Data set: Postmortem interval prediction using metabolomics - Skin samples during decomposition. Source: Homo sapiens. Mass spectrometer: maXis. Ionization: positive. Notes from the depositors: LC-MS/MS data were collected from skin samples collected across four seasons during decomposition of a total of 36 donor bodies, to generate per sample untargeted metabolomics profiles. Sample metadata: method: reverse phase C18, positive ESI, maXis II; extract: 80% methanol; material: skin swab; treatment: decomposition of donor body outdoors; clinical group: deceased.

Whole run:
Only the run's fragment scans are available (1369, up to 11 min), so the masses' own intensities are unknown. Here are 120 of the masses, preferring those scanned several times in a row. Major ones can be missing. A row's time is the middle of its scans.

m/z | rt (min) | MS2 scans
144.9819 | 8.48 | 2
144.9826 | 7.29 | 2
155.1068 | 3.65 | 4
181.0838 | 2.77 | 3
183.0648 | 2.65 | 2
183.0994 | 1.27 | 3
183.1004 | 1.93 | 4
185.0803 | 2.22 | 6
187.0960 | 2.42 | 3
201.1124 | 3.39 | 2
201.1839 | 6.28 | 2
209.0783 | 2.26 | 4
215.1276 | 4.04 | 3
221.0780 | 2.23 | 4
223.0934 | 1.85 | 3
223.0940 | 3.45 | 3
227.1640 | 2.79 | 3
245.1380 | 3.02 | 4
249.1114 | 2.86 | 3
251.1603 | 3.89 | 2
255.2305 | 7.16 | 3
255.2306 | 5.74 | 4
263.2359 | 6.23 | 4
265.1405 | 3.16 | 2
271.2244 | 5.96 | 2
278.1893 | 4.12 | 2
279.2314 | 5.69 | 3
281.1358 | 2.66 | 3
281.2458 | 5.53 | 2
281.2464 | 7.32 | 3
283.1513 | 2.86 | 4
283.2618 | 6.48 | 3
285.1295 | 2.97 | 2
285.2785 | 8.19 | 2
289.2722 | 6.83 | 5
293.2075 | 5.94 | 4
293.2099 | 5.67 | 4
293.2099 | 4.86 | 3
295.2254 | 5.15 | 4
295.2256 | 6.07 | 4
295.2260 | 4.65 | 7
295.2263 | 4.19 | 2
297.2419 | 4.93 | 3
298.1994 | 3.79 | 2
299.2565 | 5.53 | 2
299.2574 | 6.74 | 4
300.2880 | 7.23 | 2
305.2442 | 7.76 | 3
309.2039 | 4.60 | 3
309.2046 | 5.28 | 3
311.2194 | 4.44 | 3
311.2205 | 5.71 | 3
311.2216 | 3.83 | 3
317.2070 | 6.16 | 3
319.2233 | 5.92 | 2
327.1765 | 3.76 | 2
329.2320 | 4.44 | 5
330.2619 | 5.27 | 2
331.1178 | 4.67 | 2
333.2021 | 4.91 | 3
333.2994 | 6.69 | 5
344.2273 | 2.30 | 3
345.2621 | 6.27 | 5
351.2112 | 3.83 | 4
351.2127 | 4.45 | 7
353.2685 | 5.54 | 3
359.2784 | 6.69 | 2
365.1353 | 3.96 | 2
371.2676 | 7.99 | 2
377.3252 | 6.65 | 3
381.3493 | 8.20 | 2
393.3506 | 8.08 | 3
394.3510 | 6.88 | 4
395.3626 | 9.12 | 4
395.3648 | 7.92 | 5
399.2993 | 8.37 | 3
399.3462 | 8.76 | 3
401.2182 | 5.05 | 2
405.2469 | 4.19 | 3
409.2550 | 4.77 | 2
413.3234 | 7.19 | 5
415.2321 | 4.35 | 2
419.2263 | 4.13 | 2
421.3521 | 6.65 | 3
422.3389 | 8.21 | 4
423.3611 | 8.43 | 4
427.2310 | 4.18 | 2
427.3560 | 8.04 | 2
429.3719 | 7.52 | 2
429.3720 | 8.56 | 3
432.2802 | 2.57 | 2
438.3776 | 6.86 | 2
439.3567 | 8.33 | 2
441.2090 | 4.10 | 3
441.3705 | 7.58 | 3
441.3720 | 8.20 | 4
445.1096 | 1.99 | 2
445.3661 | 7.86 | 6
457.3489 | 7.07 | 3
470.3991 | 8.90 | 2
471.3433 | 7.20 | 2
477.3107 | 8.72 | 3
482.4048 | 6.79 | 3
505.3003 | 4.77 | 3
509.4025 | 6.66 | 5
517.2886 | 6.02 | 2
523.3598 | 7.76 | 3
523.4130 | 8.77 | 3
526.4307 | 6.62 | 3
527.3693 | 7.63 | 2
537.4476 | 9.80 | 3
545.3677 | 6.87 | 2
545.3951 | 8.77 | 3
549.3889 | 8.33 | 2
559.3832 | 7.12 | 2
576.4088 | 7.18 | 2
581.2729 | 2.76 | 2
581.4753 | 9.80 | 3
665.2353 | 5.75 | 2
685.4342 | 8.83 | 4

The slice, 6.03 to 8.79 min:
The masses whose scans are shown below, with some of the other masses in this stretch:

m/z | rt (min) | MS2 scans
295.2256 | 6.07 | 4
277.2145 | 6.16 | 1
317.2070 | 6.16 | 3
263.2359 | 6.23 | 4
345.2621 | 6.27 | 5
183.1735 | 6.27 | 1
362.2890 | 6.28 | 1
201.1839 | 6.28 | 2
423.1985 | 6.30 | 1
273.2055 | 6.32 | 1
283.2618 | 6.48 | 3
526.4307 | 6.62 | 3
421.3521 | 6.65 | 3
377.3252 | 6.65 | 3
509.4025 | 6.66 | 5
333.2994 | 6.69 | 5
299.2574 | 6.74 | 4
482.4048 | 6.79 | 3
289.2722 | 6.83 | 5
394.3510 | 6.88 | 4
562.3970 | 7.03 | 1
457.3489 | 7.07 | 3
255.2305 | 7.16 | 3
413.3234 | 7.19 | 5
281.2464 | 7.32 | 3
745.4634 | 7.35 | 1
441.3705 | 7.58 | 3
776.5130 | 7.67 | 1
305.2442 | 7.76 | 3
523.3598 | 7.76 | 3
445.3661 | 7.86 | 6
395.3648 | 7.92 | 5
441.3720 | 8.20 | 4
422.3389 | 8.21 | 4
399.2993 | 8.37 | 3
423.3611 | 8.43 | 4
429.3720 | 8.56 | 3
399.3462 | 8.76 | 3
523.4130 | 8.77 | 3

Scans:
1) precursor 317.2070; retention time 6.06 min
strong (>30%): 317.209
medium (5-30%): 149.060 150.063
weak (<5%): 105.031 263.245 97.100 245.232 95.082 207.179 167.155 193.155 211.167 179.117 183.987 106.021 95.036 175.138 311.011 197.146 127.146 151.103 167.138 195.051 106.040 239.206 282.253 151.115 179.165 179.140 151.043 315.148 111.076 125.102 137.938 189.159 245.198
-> Best ion formula, uncertain: C20H29O3+. This scan alone may not settle the call. Estimated probability 0.63.
Annotated peaks: 97.100 C7H13+; 149.060 C9H9O2+; 211.167 C13H23O2+; 317.209 precursor

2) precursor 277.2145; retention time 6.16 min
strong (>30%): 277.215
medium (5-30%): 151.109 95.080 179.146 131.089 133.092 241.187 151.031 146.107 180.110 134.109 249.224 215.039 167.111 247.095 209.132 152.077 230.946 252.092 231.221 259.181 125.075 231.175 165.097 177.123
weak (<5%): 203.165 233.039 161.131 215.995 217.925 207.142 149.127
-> Best ion formula, uncertain: C18H29O2+. This scan alone may not settle the call. Some main peaks are unassigned, so the spectrum may be mixed.

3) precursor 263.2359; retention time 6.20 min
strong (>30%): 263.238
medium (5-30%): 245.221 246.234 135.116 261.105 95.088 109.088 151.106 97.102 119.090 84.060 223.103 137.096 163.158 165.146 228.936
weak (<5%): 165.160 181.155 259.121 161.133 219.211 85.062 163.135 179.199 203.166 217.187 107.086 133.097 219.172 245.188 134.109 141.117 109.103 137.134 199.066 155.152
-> Composition C18H31O+; not identified further. This scan alone may not settle the call.

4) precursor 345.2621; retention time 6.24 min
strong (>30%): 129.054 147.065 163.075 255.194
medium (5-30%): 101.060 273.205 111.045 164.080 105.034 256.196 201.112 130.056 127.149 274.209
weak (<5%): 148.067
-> [M+H]+ of C19H36O5; a weak lead is 1-O-decyl 6-O-(2-methoxyethyl) hexanedioate, CCCCCCCCCCOC(=O)CCCCC(=O)OCCOC or something close to it. Estimated probability 0.51. Class: Fatty Acyls.
Annotated peaks: 101.060 C5H9O2+; 105.034 C7H5O+; 111.045 C6H7O2+; 127.149 C9H19+; 129.054 C6H9O3+; 147.065 C6H11O4+; 163.075 C10H11O2+; 201.112 C10H17O4+; 255.194 C15H27O3+ (loss of C4H10O2); 273.205 C15H29O4+ (loss of C4H8O)

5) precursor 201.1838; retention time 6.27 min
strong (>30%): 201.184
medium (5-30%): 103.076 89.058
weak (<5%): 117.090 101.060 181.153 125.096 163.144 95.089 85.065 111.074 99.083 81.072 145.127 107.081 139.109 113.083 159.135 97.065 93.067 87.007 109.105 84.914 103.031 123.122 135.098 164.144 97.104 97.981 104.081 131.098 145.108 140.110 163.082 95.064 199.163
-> Likely formula C12H24O2 ([M+H]+, ion C12H25O2+). Estimated probability 0.92. Class: Fatty Acyls. This scan alone may not settle the call.
Annotated peaks: 85.065 C5H9O+; 97.065 C6H9O+; 101.060 C5H9O2+; 103.076 C5H11O2+ (loss of C7H14); 117.090 C6H13O2+ (loss of C6H12); 201.184 precursor

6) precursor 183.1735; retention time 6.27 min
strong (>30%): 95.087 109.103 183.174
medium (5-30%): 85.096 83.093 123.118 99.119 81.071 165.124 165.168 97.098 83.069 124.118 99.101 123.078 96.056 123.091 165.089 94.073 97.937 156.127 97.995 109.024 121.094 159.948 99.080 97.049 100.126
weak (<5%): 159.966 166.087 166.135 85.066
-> Likely formula C12H22O ([M+H]+, ion C12H23O+). Estimated probability 0.90.
Ranked candidates for C12H22O [M+H]+: 0.23 Geosmin, CC1CCCC2(C)CCCCC12O; 0.07 2-Ethylfenchol, CCC1(O)C2(C)CCC(C2)C1(C)C; 0.05 4a,5-dimethyl-2,3,4,5,6,7,8,8a-octahydro-1H-naphthalen-1-ol, CC1CCCC2C(O)CCCC12C; 0.65 not listed
Annotated peaks: 81.071 C6H9+; 95.087 C7H11+ (loss of C5H12O); 99.080 C6H11O+ (loss of C6H12); 109.103 C8H13+ (loss of C4H10O); 123.118 C9H15+ (loss of C3H8O); 183.174 precursor

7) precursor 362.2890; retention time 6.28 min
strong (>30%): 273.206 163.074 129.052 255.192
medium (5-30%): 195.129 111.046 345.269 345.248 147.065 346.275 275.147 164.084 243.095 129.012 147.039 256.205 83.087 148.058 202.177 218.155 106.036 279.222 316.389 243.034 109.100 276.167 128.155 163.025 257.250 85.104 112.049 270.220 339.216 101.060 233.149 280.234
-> Comes out with scan 4, and together they fit one molecule, C19H36O5, as [M+H]+ there and [M+NH4]+ here. That would make the ion C19H40NO5+.
Annotated peaks: 83.087 C6H11+; 101.060 C5H9O2+; 109.100 C8H13+; 111.046 C6H7O2+; 147.065 C6H11O4+; 163.074 C10H11O2+; 257.250 C16H33O2+; 273.206 C15H29O4+ (loss of C4H11NO)

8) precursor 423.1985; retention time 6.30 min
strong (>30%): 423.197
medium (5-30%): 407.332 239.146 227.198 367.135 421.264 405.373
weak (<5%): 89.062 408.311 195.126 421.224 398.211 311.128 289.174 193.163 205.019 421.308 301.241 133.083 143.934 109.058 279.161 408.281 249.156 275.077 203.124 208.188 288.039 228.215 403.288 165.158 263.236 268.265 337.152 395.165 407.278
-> Composition C20H32NaO8+; not identified further. Another ion of the same compound would help confirm this.

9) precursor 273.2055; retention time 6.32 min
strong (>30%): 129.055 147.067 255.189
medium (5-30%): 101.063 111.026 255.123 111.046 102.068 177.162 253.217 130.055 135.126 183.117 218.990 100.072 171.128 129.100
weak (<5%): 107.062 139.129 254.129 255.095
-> Likely formula C15H28O4 ([M+H]+, ion C15H29O4+). This scan alone may not settle the call. Estimated probability 0.73.
Annotated peaks: 129.055 C6H9O3+; 147.067 C6H11O4+

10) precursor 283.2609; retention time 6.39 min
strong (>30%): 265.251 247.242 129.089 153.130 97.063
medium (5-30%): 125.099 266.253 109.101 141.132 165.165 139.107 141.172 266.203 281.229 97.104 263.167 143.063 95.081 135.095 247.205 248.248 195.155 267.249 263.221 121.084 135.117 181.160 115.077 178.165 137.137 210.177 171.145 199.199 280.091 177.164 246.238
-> Best ion formula, uncertain: C18H35O2+. Some main peaks are unassigned, so the spectrum may be mixed.

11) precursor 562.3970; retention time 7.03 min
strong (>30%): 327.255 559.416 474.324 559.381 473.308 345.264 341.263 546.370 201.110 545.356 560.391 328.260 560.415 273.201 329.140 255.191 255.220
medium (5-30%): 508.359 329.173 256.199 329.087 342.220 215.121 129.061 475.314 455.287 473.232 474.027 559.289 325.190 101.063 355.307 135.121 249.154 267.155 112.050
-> Best ion formula, uncertain: C29H56NO9+. This scan alone may not settle the call. Some main peaks are unassigned, so the spectrum may be mixed.

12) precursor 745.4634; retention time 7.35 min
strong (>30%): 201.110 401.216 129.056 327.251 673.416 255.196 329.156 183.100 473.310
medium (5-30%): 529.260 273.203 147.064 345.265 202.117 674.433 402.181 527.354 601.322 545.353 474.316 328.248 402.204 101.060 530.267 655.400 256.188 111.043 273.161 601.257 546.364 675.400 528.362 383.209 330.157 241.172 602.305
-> Candidate ion formulas, none certain: C46H65O8+, score 0.19.

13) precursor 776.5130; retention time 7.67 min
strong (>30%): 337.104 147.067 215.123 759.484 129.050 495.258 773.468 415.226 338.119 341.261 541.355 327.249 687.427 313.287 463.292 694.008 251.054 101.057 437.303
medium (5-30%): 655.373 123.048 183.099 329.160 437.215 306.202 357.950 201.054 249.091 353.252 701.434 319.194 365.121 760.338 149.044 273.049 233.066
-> Best ion formula, uncertain: C40H74NO13+. The call may need more than this one scan. Estimated probability 0.65.
Annotated peaks: 147.067 C6H11O4+; 149.044 C5H9O5+; 201.054 C12H9O3+; 233.066 C9H13O7+; 249.091 C17H13O2+; 251.054 C12H11O6+; 313.287 C23H37+; 329.160 C16H25O7+; 338.119 C23H16NO2+; 353.252 C17H37O7+; 415.226 C28H31O3+; 463.292 C23H43O9+; 541.355 C26H53O11+; 687.427 C36H63O12+ (loss of C4H11NO); 759.484 C40H71O13+ (loss of NH3)

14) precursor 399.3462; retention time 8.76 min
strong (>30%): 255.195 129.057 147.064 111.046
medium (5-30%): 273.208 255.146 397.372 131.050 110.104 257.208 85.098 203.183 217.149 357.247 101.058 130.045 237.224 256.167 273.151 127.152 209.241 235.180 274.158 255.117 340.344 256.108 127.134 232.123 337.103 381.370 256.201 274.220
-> Best ion formula, uncertain: C24H47O4+.

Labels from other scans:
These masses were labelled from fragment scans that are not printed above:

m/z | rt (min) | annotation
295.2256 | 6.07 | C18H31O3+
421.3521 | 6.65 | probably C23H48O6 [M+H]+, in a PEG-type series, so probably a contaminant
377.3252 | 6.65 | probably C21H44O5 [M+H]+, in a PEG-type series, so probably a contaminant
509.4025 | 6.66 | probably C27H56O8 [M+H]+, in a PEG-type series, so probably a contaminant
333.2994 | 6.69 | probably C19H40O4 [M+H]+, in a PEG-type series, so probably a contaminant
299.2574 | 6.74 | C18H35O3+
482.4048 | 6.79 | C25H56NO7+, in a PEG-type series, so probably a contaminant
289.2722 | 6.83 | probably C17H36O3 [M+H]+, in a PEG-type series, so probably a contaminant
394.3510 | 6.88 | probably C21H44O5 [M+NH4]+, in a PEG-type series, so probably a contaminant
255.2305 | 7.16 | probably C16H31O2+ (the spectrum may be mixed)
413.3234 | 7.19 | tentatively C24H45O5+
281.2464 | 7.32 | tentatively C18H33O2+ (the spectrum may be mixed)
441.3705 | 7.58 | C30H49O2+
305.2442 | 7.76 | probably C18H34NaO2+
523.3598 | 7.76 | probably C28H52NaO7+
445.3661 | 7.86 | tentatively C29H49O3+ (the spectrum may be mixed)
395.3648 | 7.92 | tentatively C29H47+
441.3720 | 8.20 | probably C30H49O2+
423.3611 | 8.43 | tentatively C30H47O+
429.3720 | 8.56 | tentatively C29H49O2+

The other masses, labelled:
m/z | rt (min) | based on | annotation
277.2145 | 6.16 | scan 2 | tentatively C18H29O2+ (the spectrum may be mixed)
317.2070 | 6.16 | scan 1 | tentatively C20H29O3+
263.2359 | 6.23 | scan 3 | probably C18H31O+
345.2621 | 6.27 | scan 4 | tentatively 1-O-decyl 6-O-(2-methoxyethyl) hexanedioate or an isomer, C19H36O5 [M+H]+, usually a lab contaminant
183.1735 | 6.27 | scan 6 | probably C12H22O [M+H]+
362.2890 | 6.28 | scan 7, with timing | probably [M+NH4]+ of the molecule that gives 345.2621 (tentatively 1-O-decyl 6-O-(2-methoxyethyl) hexanedioate or an isomer), usually a lab contaminant
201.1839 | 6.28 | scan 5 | probably C12H24O2 [M+H]+
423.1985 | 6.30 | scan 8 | probably C20H32NaO8+
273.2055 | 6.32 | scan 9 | probably C15H28O4 [M+H]+
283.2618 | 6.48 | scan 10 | tentatively C18H35O2+ (the spectrum may be mixed)
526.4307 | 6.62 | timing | probably [M+NH4]+ of the molecule that gives 509.4025 (C27H56O8), in a PEG-type series, so probably a contaminant
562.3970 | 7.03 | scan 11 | tentatively C29H56NO9+ (the spectrum may be mixed)
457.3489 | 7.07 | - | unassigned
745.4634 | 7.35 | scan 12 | unassigned
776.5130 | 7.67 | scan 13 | tentatively C40H74NO13+
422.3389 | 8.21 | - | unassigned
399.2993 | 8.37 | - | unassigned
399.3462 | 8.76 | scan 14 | tentatively C24H47O4+
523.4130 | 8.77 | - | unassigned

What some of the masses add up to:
- At 6.27 min, 2 masses probably come from one molecule, tentatively 1-O-decyl 6-O-(2-methoxyethyl) hexanedioate or an isomer (C19H36O5), usually a lab contaminant: 345.2621 [M+H]+ and 362.2890 [M+NH4]+.
- At 6.66 min, 2 masses probably come from one molecule, C27H56O8, in a PEG-type series, so probably a contaminant: 509.4025 [M+H]+ and 526.4307 [M+NH4]+.